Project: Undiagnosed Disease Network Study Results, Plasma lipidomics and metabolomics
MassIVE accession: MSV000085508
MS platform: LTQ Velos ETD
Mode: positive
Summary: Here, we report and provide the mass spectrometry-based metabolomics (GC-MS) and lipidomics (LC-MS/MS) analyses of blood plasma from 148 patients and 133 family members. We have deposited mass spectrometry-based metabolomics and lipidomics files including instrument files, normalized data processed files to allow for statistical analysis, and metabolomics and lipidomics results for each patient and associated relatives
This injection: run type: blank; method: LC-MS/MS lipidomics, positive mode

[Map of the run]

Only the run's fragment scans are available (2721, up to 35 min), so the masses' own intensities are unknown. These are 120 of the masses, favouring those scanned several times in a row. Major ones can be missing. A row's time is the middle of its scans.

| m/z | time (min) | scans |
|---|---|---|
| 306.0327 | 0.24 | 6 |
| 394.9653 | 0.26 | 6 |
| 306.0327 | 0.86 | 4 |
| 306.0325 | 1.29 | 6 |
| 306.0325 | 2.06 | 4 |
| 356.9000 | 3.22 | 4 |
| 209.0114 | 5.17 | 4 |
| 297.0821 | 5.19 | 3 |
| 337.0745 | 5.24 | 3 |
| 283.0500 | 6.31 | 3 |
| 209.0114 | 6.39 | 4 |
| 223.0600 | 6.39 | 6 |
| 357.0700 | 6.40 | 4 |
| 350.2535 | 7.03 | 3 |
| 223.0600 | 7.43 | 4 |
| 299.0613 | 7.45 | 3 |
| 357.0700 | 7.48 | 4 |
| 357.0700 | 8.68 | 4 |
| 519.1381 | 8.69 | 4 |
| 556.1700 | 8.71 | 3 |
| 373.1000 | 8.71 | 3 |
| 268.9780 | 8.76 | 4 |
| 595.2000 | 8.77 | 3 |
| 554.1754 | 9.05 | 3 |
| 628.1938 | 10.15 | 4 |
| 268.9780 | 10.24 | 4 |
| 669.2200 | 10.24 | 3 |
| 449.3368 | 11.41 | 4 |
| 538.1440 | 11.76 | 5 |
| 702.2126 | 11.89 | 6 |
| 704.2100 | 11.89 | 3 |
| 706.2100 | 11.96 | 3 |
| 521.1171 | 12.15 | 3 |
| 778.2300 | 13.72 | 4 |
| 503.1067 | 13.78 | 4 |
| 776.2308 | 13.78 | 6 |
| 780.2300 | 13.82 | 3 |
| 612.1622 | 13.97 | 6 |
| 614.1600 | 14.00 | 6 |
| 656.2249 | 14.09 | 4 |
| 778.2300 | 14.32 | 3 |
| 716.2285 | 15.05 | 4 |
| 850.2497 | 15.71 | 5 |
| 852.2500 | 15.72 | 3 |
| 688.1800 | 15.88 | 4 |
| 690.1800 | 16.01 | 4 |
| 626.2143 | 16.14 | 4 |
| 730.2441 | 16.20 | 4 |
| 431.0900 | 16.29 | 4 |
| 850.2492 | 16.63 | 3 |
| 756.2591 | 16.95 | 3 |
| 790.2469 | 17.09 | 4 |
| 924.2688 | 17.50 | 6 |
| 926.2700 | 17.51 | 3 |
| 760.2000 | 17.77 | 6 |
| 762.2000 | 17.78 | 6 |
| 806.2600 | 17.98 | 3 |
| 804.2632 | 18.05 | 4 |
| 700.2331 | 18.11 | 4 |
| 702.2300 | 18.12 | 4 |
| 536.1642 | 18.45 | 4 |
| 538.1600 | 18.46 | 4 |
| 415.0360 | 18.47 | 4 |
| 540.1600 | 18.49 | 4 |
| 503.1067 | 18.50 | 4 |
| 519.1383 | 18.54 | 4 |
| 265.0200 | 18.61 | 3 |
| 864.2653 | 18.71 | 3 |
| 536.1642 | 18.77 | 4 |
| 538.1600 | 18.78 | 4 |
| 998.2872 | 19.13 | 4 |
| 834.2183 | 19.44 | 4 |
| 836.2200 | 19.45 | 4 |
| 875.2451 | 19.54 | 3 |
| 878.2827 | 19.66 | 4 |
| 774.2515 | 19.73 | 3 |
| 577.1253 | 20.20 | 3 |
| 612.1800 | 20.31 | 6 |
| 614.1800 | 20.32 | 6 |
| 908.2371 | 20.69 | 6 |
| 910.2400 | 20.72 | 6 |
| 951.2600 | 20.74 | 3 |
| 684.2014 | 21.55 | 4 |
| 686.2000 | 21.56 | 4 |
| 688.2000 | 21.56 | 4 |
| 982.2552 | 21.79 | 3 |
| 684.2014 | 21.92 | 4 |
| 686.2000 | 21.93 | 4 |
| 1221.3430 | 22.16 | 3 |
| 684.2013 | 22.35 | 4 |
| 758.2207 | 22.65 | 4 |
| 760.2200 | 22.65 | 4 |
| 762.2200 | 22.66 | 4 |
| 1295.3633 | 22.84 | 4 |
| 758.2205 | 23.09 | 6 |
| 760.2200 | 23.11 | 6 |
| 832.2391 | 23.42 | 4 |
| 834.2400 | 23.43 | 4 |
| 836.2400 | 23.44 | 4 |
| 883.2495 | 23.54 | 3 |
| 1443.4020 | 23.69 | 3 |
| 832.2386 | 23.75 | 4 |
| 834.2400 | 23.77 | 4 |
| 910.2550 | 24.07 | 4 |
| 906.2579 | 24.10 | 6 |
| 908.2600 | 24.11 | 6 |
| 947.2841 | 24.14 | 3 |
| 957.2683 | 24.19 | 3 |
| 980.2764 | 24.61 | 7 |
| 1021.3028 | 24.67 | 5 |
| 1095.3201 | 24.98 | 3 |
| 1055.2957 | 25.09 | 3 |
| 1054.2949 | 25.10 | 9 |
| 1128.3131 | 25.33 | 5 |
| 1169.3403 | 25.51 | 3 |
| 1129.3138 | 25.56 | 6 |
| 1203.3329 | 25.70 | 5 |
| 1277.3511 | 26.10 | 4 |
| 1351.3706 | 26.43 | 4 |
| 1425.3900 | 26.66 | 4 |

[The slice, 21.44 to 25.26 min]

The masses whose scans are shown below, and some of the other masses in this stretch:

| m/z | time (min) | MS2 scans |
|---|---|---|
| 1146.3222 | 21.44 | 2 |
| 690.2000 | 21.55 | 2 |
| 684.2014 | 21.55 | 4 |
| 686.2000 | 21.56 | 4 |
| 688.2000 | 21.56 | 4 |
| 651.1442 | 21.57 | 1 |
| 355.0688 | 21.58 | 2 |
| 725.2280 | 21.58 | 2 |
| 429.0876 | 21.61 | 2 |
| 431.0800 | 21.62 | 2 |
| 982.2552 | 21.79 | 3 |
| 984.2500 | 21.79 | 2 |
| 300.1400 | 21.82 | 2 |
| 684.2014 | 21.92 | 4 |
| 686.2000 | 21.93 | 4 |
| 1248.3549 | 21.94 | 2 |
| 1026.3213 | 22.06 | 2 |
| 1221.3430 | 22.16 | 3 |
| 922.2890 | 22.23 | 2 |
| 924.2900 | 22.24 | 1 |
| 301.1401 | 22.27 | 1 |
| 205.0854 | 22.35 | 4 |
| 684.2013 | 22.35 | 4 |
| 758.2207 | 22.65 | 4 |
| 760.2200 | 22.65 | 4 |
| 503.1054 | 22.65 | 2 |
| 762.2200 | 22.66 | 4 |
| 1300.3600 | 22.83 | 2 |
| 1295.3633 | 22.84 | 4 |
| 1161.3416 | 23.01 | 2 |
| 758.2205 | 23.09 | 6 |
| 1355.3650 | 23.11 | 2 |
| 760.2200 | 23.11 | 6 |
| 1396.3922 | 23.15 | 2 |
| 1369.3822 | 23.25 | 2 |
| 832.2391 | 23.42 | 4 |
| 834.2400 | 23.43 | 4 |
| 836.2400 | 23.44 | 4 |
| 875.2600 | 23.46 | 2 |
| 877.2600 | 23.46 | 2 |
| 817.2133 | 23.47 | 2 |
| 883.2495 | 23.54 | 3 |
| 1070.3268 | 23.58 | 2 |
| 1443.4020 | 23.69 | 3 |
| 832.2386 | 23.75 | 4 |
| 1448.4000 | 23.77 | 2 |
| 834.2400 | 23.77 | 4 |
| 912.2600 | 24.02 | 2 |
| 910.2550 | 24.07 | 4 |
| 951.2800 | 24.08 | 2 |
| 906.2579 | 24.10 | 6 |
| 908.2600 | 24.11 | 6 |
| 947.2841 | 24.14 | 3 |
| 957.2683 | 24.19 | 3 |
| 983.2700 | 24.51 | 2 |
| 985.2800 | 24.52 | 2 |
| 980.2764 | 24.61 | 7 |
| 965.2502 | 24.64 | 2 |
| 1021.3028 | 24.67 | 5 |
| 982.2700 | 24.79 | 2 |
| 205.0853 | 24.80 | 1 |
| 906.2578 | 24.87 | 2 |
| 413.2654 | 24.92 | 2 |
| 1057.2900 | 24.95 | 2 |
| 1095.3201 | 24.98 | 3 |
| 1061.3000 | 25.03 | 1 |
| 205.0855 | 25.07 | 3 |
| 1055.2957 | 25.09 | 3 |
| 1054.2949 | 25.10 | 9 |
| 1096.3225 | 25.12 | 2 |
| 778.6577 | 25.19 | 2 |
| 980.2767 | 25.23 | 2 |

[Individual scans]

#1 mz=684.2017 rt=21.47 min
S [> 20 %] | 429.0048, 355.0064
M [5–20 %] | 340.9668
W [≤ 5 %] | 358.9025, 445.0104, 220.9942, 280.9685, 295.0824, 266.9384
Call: Reads as siloxane background ion. A better scan would help confirm this.

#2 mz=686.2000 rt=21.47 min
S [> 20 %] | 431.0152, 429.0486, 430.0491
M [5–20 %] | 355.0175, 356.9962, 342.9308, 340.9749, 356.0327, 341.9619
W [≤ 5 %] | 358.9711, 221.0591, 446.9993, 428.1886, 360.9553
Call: Reads as siloxane background ion. A better scan would help confirm this.

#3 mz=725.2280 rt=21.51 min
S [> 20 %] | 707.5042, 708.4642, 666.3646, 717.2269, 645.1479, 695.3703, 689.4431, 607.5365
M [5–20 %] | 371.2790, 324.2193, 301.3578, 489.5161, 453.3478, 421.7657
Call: Best ion formula, uncertain: C33H41O18+. A better scan would help confirm this. Some main peaks are unassigned, so the spectrum may be mixed.

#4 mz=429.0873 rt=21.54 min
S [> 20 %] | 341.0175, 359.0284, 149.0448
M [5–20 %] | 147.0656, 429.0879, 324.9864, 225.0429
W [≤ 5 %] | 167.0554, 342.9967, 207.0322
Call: Reads as siloxane background ion.

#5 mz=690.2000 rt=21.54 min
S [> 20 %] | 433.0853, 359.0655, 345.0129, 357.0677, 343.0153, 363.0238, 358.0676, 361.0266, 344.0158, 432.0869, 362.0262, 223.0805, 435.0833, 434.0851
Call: Candidate ion formulas, none certain: C32H36NO16+, score 0.16. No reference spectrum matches.

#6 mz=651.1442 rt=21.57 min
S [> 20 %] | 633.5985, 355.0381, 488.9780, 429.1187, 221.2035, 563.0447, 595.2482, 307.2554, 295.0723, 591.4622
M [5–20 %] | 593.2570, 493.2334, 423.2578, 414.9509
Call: Reads as siloxane background ion. A better scan would help confirm this.

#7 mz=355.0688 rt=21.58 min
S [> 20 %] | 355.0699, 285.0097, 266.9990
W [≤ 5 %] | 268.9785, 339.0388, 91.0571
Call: Reads as siloxane background ion.

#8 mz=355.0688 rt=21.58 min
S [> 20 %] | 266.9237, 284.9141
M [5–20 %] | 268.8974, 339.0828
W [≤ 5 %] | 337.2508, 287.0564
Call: Reads as siloxane background ion. A better scan would help confirm this.

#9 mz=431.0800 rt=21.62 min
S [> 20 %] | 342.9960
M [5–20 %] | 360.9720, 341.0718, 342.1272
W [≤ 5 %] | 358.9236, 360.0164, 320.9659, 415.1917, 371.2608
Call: Reads as inorganic or metal-containing ion. A better scan would help confirm this.

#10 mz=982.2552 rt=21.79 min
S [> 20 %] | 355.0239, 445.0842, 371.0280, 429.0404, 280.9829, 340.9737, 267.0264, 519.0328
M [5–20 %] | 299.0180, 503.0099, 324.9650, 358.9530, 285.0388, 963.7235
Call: Reads as siloxane background ion. A better scan would help confirm this.

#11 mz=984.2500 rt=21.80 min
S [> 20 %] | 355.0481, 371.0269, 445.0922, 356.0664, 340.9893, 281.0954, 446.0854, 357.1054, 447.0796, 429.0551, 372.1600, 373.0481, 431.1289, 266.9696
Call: Reads as siloxane background ion. A better scan would help confirm this.

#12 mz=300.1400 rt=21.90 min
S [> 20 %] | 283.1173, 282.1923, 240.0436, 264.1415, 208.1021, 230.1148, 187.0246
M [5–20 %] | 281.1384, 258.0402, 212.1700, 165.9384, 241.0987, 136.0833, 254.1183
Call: Best ion formula, uncertain: C10H18N7O4+.

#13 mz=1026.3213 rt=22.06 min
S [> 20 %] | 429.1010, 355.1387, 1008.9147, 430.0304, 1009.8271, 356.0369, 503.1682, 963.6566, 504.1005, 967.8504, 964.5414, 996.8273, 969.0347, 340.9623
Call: Reads as siloxane background ion. A better scan would help confirm this.

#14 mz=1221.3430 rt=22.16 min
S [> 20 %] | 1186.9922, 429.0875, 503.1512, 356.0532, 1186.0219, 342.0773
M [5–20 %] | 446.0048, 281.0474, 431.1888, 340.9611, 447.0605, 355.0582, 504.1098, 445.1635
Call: Fragment formulas: 431.1888 C20H31O10+, 429.0875 C14H21O15+. Best ion formula, uncertain: C62H61O26+.

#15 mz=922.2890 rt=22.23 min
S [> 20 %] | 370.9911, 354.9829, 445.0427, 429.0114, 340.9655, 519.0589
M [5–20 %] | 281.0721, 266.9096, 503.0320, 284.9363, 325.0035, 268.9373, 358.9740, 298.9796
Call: Reads as siloxane background ion. A better scan would help confirm this.

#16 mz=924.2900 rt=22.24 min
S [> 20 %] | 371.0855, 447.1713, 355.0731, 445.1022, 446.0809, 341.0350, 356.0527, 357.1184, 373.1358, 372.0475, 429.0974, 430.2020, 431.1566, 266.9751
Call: Reads as siloxane background ion. A better scan would help confirm this.

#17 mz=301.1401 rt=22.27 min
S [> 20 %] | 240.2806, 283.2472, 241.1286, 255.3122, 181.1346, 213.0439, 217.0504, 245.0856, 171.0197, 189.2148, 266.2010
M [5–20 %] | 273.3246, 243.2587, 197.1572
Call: The ion is C16H22NaO4+. Another ion of the same compound would help confirm this. Some main peaks are unassigned, so the spectrum may be mixed.

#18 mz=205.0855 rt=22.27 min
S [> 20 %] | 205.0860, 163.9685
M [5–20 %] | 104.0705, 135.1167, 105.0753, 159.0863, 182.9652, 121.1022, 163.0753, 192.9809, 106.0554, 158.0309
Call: Mass differences fit C2H2O to 163.0753. Best ion formula, uncertain: C12H13O3+. A better scan would help confirm this.

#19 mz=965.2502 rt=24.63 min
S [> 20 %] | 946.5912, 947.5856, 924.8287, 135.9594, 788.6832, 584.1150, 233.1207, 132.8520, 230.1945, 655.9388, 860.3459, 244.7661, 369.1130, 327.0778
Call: Best ion formula, uncertain: C43H49O25+. Another ion of the same compound would help confirm this.

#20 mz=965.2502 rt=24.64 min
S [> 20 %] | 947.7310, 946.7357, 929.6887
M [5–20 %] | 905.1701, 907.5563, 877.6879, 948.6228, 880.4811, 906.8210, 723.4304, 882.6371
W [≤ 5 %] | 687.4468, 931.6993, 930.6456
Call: Best ion formula, uncertain: C43H49O25+. Another ion of the same compound would help confirm this.

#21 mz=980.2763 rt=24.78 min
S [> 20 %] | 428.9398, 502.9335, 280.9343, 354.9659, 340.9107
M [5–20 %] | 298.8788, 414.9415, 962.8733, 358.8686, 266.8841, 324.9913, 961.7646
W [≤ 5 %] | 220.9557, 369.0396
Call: Reads as siloxane background ion. A better scan would help confirm this.

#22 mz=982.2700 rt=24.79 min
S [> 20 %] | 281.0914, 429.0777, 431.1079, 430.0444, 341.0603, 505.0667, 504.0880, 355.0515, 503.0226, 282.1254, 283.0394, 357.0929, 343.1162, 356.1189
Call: Reads as siloxane background ion. A better scan would help confirm this.

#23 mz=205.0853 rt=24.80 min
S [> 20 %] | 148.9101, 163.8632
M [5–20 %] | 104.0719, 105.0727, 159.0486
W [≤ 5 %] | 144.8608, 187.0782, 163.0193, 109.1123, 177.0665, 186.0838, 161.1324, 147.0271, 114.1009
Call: The ion is C12H13O3+. A better scan would help confirm this. Some main peaks are unassigned, so the spectrum may be mixed.

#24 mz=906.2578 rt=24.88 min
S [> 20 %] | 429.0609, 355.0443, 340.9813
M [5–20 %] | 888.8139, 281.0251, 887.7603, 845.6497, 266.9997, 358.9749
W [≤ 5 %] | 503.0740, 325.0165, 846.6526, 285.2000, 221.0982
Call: Reads as siloxane background ion. A better scan would help confirm this.

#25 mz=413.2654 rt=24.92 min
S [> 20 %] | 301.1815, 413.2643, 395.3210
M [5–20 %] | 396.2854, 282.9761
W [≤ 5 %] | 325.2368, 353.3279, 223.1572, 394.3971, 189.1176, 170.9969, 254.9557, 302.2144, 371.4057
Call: Best ion formula, uncertain: C24H38NaO4+. Class: Phenol esters.

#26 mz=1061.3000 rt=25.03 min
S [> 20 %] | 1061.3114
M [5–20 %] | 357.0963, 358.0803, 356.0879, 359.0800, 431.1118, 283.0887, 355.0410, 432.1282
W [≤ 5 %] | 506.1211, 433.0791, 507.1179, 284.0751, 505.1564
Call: Reads as siloxane background ion. A better scan would help confirm this.

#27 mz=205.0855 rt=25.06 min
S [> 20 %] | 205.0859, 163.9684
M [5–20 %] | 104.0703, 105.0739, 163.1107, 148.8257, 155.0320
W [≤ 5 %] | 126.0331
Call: Best ion formula, uncertain: C12H13O3+. A better scan would help confirm this.

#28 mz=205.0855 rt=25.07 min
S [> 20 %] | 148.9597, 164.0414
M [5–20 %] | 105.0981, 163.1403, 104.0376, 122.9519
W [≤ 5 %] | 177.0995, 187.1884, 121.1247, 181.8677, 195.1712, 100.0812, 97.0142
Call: Best ion formula, uncertain: C12H13O3+. A better scan would help confirm this. Some main peaks are unassigned, so the spectrum may be mixed.

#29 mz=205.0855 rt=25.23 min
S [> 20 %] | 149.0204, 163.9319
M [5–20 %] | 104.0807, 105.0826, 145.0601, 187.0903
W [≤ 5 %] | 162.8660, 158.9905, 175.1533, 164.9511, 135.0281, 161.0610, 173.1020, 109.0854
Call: Best ion formula, uncertain: C12H13O3+. Some main peaks are unassigned, so the spectrum may be mixed.

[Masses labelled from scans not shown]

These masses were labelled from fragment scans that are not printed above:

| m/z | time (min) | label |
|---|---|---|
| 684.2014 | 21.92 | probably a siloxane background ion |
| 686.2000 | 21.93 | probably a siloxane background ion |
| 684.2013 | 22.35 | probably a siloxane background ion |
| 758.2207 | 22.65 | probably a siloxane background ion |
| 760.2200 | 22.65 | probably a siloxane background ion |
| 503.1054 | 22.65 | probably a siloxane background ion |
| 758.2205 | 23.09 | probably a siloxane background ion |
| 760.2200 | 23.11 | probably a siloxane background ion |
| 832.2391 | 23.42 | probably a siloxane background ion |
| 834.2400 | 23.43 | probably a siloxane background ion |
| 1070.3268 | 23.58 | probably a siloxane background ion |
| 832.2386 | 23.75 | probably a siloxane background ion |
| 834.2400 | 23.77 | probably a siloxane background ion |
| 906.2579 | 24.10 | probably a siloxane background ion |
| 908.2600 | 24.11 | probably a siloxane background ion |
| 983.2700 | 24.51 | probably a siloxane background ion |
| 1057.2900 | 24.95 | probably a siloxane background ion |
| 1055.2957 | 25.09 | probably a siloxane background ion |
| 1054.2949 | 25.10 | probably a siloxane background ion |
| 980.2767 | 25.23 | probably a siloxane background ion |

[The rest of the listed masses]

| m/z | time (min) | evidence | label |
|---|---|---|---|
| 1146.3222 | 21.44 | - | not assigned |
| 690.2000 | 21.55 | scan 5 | not assigned |
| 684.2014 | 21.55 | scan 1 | probably a siloxane background ion |
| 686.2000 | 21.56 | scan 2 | probably a siloxane background ion |
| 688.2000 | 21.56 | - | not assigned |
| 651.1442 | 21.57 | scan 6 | probably a siloxane background ion |
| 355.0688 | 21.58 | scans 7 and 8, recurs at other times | probably a siloxane background ion (perhaps background, or a peak's tail) |
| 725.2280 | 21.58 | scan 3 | tentatively C33H41O18+ (the spectrum may be mixed) |
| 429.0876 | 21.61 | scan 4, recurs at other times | probably a siloxane background ion (perhaps background, or a peak's tail) |
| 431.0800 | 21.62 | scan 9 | probably an inorganic or metal-containing ion |
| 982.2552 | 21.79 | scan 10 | probably a siloxane background ion |
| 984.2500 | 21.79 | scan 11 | probably a siloxane background ion |
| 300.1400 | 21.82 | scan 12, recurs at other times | tentatively C10H18N7O4+ (perhaps background, or a peak's tail) |
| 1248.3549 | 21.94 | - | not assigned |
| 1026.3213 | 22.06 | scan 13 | probably a siloxane background ion |
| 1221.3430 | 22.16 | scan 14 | tentatively C62H61O26+ |
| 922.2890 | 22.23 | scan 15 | probably a siloxane background ion |
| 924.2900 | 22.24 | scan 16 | probably a siloxane background ion |
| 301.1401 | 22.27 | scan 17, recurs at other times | probably C16H22NaO4+ (the spectrum may be mixed) (perhaps background, or a peak's tail) |
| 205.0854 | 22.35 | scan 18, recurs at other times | tentatively C12H13O3+ (perhaps background, or a peak's tail) |
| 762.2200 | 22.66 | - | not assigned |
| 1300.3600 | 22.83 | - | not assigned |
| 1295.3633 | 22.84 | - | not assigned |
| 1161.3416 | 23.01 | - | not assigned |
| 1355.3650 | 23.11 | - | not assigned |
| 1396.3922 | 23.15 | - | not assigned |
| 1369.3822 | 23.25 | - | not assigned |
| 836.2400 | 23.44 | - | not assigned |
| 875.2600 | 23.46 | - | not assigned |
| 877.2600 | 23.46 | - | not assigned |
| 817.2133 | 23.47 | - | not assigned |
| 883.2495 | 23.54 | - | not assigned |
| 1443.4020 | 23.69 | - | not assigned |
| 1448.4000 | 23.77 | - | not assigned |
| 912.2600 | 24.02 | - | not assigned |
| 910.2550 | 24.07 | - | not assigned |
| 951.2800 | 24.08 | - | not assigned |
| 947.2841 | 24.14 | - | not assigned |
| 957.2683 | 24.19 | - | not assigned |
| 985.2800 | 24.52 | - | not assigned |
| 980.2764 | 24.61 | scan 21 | probably a siloxane background ion |
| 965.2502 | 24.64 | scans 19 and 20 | tentatively C43H49O25+ |
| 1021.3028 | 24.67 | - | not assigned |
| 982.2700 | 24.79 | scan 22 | probably a siloxane background ion |
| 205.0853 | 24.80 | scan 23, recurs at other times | probably C12H13O3+ (the spectrum may be mixed) (perhaps background, or a peak's tail) |
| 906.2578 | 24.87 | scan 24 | probably a siloxane background ion |
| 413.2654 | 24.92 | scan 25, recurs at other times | tentatively C24H38NaO4+ (perhaps background, or a peak's tail) |
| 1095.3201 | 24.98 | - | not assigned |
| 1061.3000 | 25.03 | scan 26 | probably a siloxane background ion |
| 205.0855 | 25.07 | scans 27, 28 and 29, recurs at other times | tentatively C12H13O3+ (perhaps background, or a peak's tail) |
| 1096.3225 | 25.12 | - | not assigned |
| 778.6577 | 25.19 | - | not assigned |